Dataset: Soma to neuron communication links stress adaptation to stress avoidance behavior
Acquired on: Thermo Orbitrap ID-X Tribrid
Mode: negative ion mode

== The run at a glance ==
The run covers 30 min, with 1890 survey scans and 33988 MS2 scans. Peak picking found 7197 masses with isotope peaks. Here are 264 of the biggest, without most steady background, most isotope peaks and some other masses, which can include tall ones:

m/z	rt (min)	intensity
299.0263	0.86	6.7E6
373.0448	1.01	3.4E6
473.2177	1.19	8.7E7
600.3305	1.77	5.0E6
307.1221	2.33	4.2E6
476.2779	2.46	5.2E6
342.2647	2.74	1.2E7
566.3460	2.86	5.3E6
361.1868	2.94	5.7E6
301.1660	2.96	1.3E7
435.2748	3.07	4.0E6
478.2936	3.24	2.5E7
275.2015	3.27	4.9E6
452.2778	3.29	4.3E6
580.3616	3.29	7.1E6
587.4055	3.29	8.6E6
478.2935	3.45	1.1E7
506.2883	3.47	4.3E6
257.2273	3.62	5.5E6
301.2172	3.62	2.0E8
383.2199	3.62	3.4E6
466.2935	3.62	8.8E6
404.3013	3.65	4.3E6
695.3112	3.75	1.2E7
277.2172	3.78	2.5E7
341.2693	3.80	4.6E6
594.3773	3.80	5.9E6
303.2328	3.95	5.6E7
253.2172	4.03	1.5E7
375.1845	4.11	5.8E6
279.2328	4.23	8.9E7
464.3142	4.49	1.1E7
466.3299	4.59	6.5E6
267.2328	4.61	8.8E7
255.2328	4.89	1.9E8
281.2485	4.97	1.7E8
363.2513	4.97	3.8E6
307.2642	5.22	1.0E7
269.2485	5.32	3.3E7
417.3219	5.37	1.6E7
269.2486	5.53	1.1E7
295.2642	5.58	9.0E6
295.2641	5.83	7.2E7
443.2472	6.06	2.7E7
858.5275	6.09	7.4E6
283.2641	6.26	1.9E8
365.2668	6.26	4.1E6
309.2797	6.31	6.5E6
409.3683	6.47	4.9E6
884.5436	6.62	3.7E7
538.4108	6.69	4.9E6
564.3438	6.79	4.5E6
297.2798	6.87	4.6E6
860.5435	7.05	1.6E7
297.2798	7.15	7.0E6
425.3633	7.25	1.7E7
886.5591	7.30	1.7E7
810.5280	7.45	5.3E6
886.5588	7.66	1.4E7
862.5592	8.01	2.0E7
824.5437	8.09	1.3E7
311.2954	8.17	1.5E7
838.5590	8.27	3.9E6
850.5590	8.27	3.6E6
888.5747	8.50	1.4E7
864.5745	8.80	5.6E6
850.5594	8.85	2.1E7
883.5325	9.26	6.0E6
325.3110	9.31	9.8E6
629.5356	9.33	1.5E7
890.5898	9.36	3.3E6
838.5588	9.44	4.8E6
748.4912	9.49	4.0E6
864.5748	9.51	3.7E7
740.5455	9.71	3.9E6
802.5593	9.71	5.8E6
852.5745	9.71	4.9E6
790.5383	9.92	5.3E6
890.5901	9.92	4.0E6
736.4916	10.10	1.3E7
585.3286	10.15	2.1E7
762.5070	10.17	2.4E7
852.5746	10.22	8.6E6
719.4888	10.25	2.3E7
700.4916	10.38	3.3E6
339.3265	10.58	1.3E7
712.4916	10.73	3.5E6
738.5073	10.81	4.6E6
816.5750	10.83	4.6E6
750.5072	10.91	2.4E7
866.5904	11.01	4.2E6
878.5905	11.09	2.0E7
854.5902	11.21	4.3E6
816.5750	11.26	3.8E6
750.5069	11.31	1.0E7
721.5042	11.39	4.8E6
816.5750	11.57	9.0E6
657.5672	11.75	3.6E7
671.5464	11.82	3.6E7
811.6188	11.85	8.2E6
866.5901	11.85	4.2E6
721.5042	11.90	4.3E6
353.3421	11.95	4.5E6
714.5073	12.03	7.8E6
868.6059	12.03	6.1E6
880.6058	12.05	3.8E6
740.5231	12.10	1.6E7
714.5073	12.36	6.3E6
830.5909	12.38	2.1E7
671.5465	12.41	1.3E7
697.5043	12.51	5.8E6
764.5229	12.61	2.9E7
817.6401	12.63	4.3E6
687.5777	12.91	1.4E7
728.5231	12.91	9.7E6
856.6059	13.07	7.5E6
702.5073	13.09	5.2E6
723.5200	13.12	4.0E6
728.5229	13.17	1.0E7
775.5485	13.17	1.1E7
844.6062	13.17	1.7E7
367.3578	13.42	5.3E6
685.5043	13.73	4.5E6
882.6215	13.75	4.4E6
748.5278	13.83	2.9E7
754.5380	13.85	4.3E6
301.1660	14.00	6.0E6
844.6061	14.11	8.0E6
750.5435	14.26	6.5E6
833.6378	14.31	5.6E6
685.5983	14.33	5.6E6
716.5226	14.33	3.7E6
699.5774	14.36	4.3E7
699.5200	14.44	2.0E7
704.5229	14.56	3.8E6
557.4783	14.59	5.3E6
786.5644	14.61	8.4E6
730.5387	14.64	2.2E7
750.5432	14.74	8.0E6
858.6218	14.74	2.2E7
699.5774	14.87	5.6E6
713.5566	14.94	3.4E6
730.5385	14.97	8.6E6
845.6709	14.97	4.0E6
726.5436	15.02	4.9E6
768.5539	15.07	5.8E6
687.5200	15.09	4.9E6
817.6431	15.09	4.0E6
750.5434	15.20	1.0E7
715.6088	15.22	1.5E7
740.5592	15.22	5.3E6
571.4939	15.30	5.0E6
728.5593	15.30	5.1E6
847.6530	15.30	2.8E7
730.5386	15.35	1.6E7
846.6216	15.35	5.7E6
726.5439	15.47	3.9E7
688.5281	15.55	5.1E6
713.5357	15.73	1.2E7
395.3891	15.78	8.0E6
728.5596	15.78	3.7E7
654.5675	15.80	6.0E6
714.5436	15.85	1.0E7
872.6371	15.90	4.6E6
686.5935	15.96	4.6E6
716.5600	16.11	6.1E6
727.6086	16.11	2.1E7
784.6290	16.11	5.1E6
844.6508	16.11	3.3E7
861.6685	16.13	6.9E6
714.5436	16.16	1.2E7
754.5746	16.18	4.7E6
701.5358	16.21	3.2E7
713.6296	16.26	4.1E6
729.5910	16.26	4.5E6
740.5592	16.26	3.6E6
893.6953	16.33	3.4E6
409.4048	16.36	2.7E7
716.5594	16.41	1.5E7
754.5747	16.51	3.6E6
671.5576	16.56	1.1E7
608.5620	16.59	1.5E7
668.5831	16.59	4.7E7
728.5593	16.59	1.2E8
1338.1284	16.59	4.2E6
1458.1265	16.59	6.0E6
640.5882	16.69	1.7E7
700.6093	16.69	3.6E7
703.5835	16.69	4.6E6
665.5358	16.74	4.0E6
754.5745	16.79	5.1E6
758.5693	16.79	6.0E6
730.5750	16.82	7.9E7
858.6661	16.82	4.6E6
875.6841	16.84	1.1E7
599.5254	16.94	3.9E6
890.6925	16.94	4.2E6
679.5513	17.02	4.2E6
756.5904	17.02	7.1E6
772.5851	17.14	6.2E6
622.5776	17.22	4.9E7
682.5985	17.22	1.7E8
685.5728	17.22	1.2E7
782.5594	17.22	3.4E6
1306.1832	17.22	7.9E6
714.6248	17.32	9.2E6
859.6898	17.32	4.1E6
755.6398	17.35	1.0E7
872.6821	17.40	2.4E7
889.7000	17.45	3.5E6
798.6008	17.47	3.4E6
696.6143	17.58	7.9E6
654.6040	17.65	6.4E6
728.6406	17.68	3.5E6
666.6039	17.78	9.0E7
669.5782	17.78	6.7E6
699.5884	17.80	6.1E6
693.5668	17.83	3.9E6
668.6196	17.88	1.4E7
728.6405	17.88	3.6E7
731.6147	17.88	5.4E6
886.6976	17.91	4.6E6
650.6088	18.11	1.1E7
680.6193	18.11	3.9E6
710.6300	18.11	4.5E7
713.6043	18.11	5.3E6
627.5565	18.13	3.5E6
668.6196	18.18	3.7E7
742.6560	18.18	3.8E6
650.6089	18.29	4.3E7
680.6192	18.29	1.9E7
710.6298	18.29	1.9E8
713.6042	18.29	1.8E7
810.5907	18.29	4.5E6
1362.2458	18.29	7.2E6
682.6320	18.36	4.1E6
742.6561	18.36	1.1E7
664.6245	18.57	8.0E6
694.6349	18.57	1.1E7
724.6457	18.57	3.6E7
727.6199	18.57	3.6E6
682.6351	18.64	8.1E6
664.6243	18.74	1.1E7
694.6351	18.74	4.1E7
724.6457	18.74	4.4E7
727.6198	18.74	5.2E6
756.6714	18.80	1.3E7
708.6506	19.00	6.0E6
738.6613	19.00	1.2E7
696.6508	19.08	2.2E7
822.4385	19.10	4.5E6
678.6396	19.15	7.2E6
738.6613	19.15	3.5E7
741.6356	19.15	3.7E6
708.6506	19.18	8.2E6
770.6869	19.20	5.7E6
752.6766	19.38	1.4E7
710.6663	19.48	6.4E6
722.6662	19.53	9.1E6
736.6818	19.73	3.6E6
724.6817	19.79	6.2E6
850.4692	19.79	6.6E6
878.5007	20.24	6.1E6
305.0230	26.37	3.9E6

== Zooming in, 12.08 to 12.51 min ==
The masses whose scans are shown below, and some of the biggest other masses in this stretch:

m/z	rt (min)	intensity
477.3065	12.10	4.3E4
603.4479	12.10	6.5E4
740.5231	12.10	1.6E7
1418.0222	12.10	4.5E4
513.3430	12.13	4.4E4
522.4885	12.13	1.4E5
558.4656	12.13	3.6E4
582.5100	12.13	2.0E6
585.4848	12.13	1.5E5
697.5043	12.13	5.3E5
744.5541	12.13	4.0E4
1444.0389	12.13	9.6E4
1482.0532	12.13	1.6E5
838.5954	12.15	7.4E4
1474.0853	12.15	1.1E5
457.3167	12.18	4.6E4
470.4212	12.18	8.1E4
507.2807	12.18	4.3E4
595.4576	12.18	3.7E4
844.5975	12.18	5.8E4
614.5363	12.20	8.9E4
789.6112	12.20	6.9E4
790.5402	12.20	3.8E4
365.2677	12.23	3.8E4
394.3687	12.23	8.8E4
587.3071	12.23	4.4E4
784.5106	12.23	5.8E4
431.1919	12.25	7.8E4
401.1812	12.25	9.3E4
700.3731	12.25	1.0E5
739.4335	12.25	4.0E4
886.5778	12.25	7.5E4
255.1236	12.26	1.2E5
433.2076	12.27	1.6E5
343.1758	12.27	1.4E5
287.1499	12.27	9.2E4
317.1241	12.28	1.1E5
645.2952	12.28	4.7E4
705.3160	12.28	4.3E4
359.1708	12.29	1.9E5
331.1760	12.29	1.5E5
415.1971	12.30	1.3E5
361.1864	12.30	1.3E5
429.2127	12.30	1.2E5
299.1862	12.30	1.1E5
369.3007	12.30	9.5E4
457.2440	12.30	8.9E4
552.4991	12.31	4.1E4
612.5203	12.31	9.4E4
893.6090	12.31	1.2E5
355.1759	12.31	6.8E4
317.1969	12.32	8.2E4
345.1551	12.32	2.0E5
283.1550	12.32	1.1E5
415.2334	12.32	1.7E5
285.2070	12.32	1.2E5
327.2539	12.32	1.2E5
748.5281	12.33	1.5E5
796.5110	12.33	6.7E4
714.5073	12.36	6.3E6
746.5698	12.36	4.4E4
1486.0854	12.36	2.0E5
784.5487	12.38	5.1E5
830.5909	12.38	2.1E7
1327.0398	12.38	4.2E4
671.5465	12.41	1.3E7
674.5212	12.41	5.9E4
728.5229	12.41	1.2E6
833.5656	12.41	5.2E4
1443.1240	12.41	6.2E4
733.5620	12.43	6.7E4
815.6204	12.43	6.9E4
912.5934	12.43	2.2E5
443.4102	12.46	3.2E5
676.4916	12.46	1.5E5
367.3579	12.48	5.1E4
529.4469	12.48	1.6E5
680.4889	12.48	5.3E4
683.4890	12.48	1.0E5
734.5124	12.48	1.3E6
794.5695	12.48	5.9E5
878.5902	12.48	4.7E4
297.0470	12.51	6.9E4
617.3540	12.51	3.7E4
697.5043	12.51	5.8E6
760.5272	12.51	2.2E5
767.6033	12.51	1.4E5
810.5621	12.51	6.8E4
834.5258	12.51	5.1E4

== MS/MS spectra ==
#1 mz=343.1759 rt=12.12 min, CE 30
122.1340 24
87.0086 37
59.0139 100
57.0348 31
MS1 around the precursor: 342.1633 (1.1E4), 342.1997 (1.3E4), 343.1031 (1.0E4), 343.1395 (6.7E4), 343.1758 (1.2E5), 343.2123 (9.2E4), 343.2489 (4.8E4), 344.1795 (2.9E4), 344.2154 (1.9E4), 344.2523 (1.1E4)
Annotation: Ion formula C17H27O7-; adduct and structure open. (p = 0.99).
Fragment ions:
87.0086 C3H3O3-
59.0139 C2H3O2-
57.0348 C3H5O-

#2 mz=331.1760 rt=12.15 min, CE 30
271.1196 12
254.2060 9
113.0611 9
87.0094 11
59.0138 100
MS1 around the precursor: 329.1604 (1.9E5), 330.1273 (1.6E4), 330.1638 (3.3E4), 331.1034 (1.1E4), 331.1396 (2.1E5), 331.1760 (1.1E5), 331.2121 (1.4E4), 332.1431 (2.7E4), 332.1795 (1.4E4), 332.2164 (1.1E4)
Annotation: Ion formula C16H27O7-; adduct and structure open. (p = 0.98).
Fragment ions:
271.1196 C13H19O6-
113.0611 C6H9O2-
87.0094 C3H3O3-
59.0138 C2H3O2-

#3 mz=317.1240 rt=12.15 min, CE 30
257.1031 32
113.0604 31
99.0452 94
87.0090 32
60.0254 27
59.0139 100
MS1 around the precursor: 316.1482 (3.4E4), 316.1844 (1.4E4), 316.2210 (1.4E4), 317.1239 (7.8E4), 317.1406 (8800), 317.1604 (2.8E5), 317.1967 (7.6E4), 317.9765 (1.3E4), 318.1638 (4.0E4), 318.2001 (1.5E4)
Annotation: Best ion formula, uncertain: C14H21O8-. (p = 0.57) The spectrum may be mixed.
Fragment ions:
257.1031 C12H17O6-
113.0604 C6H9O2-
99.0452 C5H7O2-
87.0090 C3H3O3-
59.0139 C2H3O2-

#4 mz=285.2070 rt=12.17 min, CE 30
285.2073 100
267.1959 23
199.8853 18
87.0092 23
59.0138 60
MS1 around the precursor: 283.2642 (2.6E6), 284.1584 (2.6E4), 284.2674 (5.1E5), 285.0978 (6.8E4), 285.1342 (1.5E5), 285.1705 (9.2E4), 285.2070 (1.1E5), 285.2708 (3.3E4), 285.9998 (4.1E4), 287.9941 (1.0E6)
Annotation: Ion formula C16H29O4-; adduct and structure open. (p = 1.00).
Fragment ions:
285.2073 C16H29O4- (precursor)
267.1959 C16H27O3-
87.0092 C3H3O3-
59.0138 C2H3O2-

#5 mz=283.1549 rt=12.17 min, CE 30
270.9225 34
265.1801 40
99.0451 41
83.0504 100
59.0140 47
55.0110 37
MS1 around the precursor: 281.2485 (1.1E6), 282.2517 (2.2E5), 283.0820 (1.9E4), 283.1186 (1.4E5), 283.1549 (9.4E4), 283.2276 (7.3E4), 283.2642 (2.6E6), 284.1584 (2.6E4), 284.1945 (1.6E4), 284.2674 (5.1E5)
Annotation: Ion formula C15H23O5-; adduct and structure open. A better scan would help confirm this. (p = 0.97) The spectrum may be mixed.
Fragment ions:
99.0451 C5H7O2-
83.0504 C5H7O-
59.0140 C2H3O2-

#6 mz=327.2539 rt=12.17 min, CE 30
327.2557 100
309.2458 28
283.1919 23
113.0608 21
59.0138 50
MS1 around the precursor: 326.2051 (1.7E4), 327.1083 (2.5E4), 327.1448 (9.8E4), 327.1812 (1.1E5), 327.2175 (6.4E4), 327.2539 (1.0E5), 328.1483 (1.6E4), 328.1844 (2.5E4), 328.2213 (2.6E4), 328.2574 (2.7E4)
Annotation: Ion formula C19H35O4-; adduct and structure open. (p = 0.99).
Fragment ions:
327.2557 C19H35O4- (precursor)
283.1919 C16H27O4-
113.0608 C6H9O2-
59.0138 C2H3O2-

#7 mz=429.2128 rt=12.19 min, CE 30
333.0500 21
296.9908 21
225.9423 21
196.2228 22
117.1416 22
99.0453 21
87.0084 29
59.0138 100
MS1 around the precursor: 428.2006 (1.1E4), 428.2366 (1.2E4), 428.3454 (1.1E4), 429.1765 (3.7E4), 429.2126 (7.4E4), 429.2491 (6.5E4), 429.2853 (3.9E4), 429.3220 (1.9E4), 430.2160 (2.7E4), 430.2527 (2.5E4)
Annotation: Best ion formula, uncertain: C21H33O9-. A better scan would help confirm this. (p = 0.83) The spectrum may be mixed.
Fragment ions:
99.0453 C5H7O2-
87.0084 C3H3O3-
59.0138 C2H3O2-

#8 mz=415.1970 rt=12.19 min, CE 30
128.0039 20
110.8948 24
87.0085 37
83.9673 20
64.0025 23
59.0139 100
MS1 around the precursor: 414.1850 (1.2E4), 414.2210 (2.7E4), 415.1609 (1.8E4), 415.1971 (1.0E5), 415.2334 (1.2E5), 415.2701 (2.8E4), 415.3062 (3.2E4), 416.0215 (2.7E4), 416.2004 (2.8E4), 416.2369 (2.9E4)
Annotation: Ion formula C20H31O9-; adduct and structure open. A better scan would help confirm this. (p = 0.94) The spectrum may be mixed.
Fragment ions:
87.0085 C3H3O3-
59.0139 C2H3O2-

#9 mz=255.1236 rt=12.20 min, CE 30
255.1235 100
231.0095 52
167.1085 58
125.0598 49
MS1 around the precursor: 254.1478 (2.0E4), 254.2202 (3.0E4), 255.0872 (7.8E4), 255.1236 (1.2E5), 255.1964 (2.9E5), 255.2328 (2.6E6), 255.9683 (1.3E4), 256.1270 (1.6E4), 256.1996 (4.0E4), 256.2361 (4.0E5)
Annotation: Ion formula C13H19O5-; adduct and structure open. (p = 0.92).
Fragment ions:
255.1235 C13H19O5- (precursor)
167.1085 C10H15O2-
125.0598 C7H9O2-

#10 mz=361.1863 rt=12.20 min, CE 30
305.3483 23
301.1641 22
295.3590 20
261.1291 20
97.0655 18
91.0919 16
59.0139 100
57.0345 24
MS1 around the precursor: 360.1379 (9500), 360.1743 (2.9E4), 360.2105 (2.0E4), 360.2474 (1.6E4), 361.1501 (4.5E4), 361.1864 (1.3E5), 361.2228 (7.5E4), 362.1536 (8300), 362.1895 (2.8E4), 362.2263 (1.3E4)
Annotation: Ion formula C17H29O8-; adduct and structure open. (p = 0.99).
Fragment ions:
97.0655 C6H9O-
59.0139 C2H3O2-
57.0345 C3H5O-

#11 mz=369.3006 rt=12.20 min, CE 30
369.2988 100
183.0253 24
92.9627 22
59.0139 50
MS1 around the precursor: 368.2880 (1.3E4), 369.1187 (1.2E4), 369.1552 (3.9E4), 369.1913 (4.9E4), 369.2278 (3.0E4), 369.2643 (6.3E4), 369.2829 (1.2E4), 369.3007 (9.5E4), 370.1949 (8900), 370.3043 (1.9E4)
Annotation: Likely formula C22H42O4 ([M-H]-, ion C22H41O4-). (p = 0.70) The spectrum may be mixed.
Fragment ions:
369.2988 C22H41O4- (precursor)
59.0139 C2H3O2-

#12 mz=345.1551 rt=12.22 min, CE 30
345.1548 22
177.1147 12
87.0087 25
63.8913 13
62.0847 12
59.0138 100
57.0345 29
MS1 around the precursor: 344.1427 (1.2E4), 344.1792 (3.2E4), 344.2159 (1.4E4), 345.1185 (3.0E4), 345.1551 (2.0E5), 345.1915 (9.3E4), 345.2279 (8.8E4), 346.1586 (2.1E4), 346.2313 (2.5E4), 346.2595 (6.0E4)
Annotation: Ion formula C16H25O8-; adduct and structure open. (p = 0.97).
Fragment ions:
345.1548 C16H25O8- (precursor)
87.0087 C3H3O3-
59.0138 C2H3O2-
57.0345 C3H5O-

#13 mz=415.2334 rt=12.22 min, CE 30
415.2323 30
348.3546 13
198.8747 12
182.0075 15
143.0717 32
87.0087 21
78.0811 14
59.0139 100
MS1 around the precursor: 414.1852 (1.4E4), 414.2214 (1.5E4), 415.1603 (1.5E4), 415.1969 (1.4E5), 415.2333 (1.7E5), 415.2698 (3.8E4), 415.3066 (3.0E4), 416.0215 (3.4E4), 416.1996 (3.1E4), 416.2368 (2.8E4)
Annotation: Ion formula C21H35O8-; adduct and structure open. (p = 0.98).
Fragment ions:
415.2323 C21H35O8- (precursor)
143.0717 C7H11O3-
87.0087 C3H3O3-
59.0139 C2H3O2-

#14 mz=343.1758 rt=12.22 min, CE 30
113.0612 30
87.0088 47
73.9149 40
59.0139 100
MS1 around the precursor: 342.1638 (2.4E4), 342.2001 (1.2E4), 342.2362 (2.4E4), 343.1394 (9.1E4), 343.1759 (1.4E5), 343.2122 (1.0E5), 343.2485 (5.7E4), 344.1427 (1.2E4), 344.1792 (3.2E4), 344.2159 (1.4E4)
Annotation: Ion formula C17H27O7-; adduct and structure open. A better scan would help confirm this. (p = 0.91) The spectrum may be mixed.
Fragment ions:
113.0612 C6H9O2-
87.0088 C3H3O3-
59.0139 C2H3O2-

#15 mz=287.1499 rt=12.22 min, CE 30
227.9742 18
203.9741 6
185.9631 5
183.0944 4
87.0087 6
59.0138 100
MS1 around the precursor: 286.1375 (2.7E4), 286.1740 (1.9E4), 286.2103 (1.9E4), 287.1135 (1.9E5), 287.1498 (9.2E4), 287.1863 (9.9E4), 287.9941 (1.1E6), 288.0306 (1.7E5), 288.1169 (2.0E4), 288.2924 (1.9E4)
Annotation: Best ion formula, uncertain: C14H23O6-. (p = 0.57) The spectrum may be mixed.
Fragment ions:
87.0087 C3H3O3-
59.0138 C2H3O2-

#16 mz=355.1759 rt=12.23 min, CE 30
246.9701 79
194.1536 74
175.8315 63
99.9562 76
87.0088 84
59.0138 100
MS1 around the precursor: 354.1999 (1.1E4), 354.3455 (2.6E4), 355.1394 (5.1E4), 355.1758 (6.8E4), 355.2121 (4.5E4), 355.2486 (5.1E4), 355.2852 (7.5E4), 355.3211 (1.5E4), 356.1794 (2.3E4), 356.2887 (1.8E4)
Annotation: Best ion formula, uncertain: C18H27O7-. A better scan would help confirm this. The spectrum may be mixed.

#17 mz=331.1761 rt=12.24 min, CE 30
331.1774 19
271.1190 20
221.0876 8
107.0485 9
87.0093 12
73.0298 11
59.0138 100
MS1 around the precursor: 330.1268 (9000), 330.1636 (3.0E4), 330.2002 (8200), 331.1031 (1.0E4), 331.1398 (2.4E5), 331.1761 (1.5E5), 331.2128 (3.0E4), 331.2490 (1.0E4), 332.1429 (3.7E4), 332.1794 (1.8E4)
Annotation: Ion formula C16H27O7-; adduct and structure open. (p = 0.98).
Fragment ions:
331.1774 C16H27O7- (precursor)
271.1190 C13H19O6-
87.0093 C3H3O3-
73.0298 C3H5O2-
59.0138 C2H3O2-

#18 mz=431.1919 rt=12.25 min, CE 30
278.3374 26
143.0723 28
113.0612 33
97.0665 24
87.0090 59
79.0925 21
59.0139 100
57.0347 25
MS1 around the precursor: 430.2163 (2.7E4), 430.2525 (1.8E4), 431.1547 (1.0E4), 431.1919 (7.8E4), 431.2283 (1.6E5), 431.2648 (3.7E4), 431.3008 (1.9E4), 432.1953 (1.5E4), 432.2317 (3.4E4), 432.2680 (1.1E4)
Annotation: Ion formula C20H31O10-; adduct and structure open. (p = 0.95).
Fragment ions:
113.0612 C6H9O2-
97.0665 C6H9O-
87.0090 C3H3O3-
59.0139 C2H3O2-
57.0347 C3H5O-

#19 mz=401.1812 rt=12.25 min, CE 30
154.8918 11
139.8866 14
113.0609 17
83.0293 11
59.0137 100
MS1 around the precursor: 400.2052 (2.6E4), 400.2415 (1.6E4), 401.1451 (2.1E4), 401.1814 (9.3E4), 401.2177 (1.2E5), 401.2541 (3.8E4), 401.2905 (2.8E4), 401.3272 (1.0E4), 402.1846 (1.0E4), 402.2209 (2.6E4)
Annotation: Ion formula C19H29O9-; adduct and structure open. (p = 0.95).
Fragment ions:
113.0609 C6H9O2-
59.0137 C2H3O2-

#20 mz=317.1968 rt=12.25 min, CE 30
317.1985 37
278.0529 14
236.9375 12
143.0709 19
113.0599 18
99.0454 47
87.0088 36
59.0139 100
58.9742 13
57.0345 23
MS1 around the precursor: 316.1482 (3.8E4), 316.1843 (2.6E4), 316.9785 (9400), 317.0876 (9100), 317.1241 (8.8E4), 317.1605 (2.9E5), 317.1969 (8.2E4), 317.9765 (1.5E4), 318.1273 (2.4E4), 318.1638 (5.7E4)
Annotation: Ion formula C16H29O6-; adduct and structure open. (p = 0.98).
Fragment ions:
317.1985 C16H29O6- (precursor)
143.0709 C7H11O3-
113.0599 C6H9O2-
99.0454 C5H7O2-
87.0088 C3H3O3-
59.0139 C2H3O2-
57.0345 C3H5O-

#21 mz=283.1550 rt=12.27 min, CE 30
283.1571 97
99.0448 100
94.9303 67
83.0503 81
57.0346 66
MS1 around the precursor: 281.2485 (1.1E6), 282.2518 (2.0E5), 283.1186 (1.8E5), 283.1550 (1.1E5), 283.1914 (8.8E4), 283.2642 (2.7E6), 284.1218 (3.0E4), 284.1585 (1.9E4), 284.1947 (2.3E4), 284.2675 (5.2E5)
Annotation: Ion formula C15H23O5-; adduct and structure open. (p = 0.94).
Fragment ions:
283.1571 C15H23O5- (precursor)
99.0448 C5H7O2-
83.0503 C5H7O-
57.0346 C3H5O-

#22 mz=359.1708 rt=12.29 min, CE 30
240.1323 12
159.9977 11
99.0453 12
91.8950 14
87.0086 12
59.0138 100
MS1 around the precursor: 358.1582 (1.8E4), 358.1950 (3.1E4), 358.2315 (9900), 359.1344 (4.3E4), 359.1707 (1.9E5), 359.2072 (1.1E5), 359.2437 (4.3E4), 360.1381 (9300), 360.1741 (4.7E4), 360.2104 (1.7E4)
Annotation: Ion formula C17H27O8-; adduct and structure open. (p = 0.97).
Fragment ions:
99.0453 C5H7O2-
87.0086 C3H3O3-
59.0138 C2H3O2-

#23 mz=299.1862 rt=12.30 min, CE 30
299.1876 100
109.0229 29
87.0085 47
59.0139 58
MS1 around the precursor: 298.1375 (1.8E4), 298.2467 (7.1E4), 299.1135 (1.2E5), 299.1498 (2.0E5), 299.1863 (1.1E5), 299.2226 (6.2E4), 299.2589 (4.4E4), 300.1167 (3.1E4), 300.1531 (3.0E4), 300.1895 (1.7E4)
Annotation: Ion formula C16H27O5-; adduct and structure open. (p = 0.92).
Fragment ions:
299.1876 C16H27O5- (precursor)
87.0085 C3H3O3-
59.0139 C2H3O2-

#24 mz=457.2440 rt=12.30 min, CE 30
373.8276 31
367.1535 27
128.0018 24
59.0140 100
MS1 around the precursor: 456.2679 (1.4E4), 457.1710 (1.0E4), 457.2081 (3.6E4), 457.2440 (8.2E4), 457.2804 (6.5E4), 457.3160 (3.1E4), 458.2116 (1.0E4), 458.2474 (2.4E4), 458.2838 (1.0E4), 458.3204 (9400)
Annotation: Best ion formula, uncertain: C23H37O9-. A better scan would help confirm this. (p = 0.72) The spectrum may be mixed.
Fragment ions:
59.0140 C2H3O2-

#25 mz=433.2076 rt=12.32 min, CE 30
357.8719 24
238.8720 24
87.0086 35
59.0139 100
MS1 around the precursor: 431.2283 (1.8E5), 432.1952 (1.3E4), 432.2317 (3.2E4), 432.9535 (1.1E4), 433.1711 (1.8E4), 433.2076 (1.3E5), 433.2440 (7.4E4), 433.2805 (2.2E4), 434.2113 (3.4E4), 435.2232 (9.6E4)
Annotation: Best ion formula, uncertain: C20H33O10-. (p = 0.69).
Fragment ions:
87.0086 C3H3O3-
59.0139 C2H3O2-

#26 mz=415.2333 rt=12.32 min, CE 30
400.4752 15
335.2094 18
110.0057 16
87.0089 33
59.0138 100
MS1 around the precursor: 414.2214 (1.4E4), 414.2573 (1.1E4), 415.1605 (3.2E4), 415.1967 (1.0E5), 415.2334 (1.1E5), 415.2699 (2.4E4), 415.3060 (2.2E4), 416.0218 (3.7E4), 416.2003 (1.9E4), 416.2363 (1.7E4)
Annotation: Best ion formula, uncertain: C21H35O8-. (p = 0.89) The spectrum may be mixed.
Fragment ions:
87.0089 C3H3O3-
59.0138 C2H3O2-

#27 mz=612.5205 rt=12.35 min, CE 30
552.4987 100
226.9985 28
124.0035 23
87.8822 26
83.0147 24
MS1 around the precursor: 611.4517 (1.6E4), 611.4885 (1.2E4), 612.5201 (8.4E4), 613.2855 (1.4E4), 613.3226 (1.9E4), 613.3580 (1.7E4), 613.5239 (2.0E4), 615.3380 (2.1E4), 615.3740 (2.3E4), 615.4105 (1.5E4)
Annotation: Ion formula C36H70NO6-; adduct and structure open. (p = 0.92).
Fragment ions:
552.4987 C34H66NO4-
83.0147 C4H3O2-

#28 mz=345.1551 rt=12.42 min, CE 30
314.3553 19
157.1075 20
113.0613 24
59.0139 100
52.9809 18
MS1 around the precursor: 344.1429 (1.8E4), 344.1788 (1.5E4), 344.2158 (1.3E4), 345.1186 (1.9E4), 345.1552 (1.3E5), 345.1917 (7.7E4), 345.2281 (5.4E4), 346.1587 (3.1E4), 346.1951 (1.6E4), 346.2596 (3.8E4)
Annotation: Ion formula C16H25O8-; adduct and structure open. (p = 0.92).
Fragment ions:
113.0613 C6H9O2-
59.0139 C2H3O2-

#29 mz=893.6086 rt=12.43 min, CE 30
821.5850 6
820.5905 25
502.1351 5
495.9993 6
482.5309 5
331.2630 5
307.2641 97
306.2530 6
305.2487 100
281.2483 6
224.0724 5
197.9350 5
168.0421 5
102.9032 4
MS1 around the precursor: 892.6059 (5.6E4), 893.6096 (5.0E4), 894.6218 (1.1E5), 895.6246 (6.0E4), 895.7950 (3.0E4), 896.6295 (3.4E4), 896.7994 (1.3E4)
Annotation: Best ion formula, uncertain: C50H87NO10P-.

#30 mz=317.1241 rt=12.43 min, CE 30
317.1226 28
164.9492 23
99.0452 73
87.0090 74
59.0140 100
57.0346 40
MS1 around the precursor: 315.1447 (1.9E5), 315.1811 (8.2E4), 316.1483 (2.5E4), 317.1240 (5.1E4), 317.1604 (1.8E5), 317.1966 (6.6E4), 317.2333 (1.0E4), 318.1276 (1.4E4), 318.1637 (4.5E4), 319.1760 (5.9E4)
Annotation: Ion formula C14H21O8-; adduct and structure open. (p = 0.95).
Fragment ions:
317.1226 C14H21O8- (precursor)
99.0452 C5H7O2-
87.0090 C3H3O3-
59.0140 C2H3O2-
57.0346 C3H5O-

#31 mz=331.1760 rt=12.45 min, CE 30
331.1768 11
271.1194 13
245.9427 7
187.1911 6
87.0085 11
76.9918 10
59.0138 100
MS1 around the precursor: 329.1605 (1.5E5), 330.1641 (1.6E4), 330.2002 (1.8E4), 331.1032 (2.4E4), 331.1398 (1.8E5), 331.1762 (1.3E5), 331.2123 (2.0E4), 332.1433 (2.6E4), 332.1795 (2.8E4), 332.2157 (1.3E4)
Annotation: Ion formula C16H27O7-; adduct and structure open. (p = 0.98).
Fragment ions:
331.1768 C16H27O7- (precursor)
271.1194 C13H19O6-
87.0085 C3H3O3-
59.0138 C2H3O2-

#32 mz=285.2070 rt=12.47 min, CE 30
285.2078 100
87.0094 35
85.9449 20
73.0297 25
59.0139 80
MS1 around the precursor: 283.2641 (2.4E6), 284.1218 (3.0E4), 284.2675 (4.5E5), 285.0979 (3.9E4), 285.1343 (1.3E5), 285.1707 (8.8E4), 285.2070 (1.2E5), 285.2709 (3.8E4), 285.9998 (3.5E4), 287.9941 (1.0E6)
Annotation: Ion formula C16H29O4-; adduct and structure open. (p = 0.99).
Fragment ions:
285.2078 C16H29O4- (precursor)
87.0094 C3H3O3-
73.0297 C3H5O2-
59.0139 C2H3O2-

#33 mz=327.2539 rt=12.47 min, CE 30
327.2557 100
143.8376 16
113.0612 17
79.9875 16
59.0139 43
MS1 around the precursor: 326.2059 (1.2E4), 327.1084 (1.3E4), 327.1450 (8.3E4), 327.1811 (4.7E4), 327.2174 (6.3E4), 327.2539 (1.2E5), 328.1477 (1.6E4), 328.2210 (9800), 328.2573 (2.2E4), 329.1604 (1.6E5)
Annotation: Ion formula C19H35O4-; adduct and structure open. (p = 0.98).
Fragment ions:
327.2557 C19H35O4- (precursor)
113.0612 C6H9O2-
59.0139 C2H3O2-

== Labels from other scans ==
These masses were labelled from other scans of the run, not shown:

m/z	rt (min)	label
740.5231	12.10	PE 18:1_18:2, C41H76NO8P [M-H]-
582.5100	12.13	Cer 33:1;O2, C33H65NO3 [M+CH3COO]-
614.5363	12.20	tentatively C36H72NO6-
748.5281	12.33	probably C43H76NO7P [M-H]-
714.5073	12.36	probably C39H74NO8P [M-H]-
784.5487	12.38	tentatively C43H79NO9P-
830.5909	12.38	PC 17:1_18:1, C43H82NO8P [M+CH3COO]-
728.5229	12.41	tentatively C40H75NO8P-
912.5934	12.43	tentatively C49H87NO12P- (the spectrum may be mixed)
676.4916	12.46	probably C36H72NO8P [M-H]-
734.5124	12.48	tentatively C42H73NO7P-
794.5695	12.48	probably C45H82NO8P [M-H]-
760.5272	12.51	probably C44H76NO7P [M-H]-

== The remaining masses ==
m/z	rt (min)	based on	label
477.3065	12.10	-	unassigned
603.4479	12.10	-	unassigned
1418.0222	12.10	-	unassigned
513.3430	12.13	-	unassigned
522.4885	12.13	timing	probably [M-H]- of the molecule that gives 582.5100 (Cer 33:1;O2)
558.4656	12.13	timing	probably [M+Cl]- of the molecule that gives 582.5100 (Cer 33:1;O2)
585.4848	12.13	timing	probably [M+NO3]- of the molecule that gives 582.5100 (Cer 33:1;O2)
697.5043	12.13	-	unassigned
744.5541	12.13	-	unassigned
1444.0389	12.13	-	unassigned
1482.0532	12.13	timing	probably [2M-H]- of the molecule that gives 740.5231 (PE 18:1_18:2)
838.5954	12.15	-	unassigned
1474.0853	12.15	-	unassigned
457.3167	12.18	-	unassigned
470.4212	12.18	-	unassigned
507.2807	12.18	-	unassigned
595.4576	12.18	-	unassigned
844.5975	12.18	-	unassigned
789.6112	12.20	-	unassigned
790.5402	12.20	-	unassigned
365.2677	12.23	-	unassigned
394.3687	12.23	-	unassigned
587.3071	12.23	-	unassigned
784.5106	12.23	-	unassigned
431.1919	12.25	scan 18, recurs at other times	C20H31O10- (perhaps background, or a peak's tail)
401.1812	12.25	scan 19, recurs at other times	C19H29O9- (perhaps background, or a peak's tail)
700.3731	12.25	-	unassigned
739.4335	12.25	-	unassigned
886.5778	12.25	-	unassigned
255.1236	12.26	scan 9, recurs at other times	C13H19O5- (perhaps background, or a peak's tail)
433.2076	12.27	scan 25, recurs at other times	tentatively C20H33O10- (perhaps background, or a peak's tail)
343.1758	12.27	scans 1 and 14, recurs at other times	C17H27O7- (perhaps background, or a peak's tail)
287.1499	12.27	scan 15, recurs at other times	tentatively C14H23O6- (the spectrum may be mixed) (perhaps background, or a peak's tail)
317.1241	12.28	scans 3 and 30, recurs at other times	tentatively C14H21O8- (the spectrum may be mixed) (perhaps background, or a peak's tail)
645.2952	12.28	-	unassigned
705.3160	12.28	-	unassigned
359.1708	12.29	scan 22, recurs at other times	C17H27O8- (perhaps background, or a peak's tail)
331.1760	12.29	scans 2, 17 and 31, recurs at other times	C16H27O7- (perhaps background, or a peak's tail)
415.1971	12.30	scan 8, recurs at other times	probably C20H31O9- (the spectrum may be mixed) (perhaps background, or a peak's tail)
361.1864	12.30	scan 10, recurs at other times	C17H29O8- (perhaps background, or a peak's tail)
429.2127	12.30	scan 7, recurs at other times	tentatively C21H33O9- (the spectrum may be mixed) (perhaps background, or a peak's tail)
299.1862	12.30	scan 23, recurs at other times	C16H27O5- (perhaps background, or a peak's tail)
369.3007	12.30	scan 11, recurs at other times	probably C22H42O4 [M-H]- (the spectrum may be mixed) (perhaps background, or a peak's tail)
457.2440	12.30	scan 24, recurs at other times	tentatively C23H37O9- (the spectrum may be mixed) (perhaps background, or a peak's tail)
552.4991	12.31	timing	probably an in-source fragment of the molecule that gives 612.5203 (C36H70NO6-)
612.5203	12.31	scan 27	C36H70NO6-
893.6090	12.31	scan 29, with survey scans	probably an isotope peak of 892.6059
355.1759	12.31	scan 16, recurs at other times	tentatively C18H27O7- (the spectrum may be mixed) (perhaps background, or a peak's tail)
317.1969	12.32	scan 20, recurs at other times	C16H29O6- (perhaps background, or a peak's tail)
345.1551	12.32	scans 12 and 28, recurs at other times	C16H25O8- (perhaps background, or a peak's tail)
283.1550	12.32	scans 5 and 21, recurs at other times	probably C15H23O5- (the spectrum may be mixed) (perhaps background, or a peak's tail)
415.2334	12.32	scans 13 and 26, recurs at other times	C21H35O8- (perhaps background, or a peak's tail)
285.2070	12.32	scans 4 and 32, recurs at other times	C16H29O4- (perhaps background, or a peak's tail)
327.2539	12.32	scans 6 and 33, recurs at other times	C19H35O4- (perhaps background, or a peak's tail)
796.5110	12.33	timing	probably [M-H+CH3COONa]- of the molecule that gives 714.5073 (C39H74NO8P)
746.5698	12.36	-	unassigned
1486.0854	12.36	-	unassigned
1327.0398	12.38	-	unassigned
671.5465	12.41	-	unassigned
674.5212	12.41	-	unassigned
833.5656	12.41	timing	probably [M+NO3]- of the molecule that gives 830.5909 (PC 17:1_18:1)
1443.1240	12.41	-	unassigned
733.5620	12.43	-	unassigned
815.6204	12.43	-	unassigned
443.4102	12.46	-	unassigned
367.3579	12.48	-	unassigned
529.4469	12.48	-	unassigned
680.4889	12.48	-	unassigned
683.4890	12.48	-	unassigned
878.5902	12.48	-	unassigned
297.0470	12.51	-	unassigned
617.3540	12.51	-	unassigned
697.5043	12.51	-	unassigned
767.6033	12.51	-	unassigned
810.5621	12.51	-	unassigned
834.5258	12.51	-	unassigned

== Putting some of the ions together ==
- At 12.10 min, 2 masses probably come from one molecule, PE 18:1_18:2 (C41H76NO8P): 740.5231 [M-H]- and 1482.0532 [2M-H]-.
- At 12.13 min, 4 masses probably come from one molecule, Cer 33:1;O2 (C33H65NO3): 582.5100 [M+CH3COO]-, 522.4885 [M-H]-, 558.4656 [M+Cl]- and 585.4848 [M+NO3]-.
- At 12.36 min, 2 masses probably come from one molecule, C39H74NO8P: 714.5073 [M-H]- and 796.5110 [M-H+CH3COONa]-.
- At 12.38 min, 2 masses probably come from one molecule, PC 17:1_18:1 (C43H82NO8P): 830.5909 [M+CH3COO]- and 833.5656 [M+NO3]-.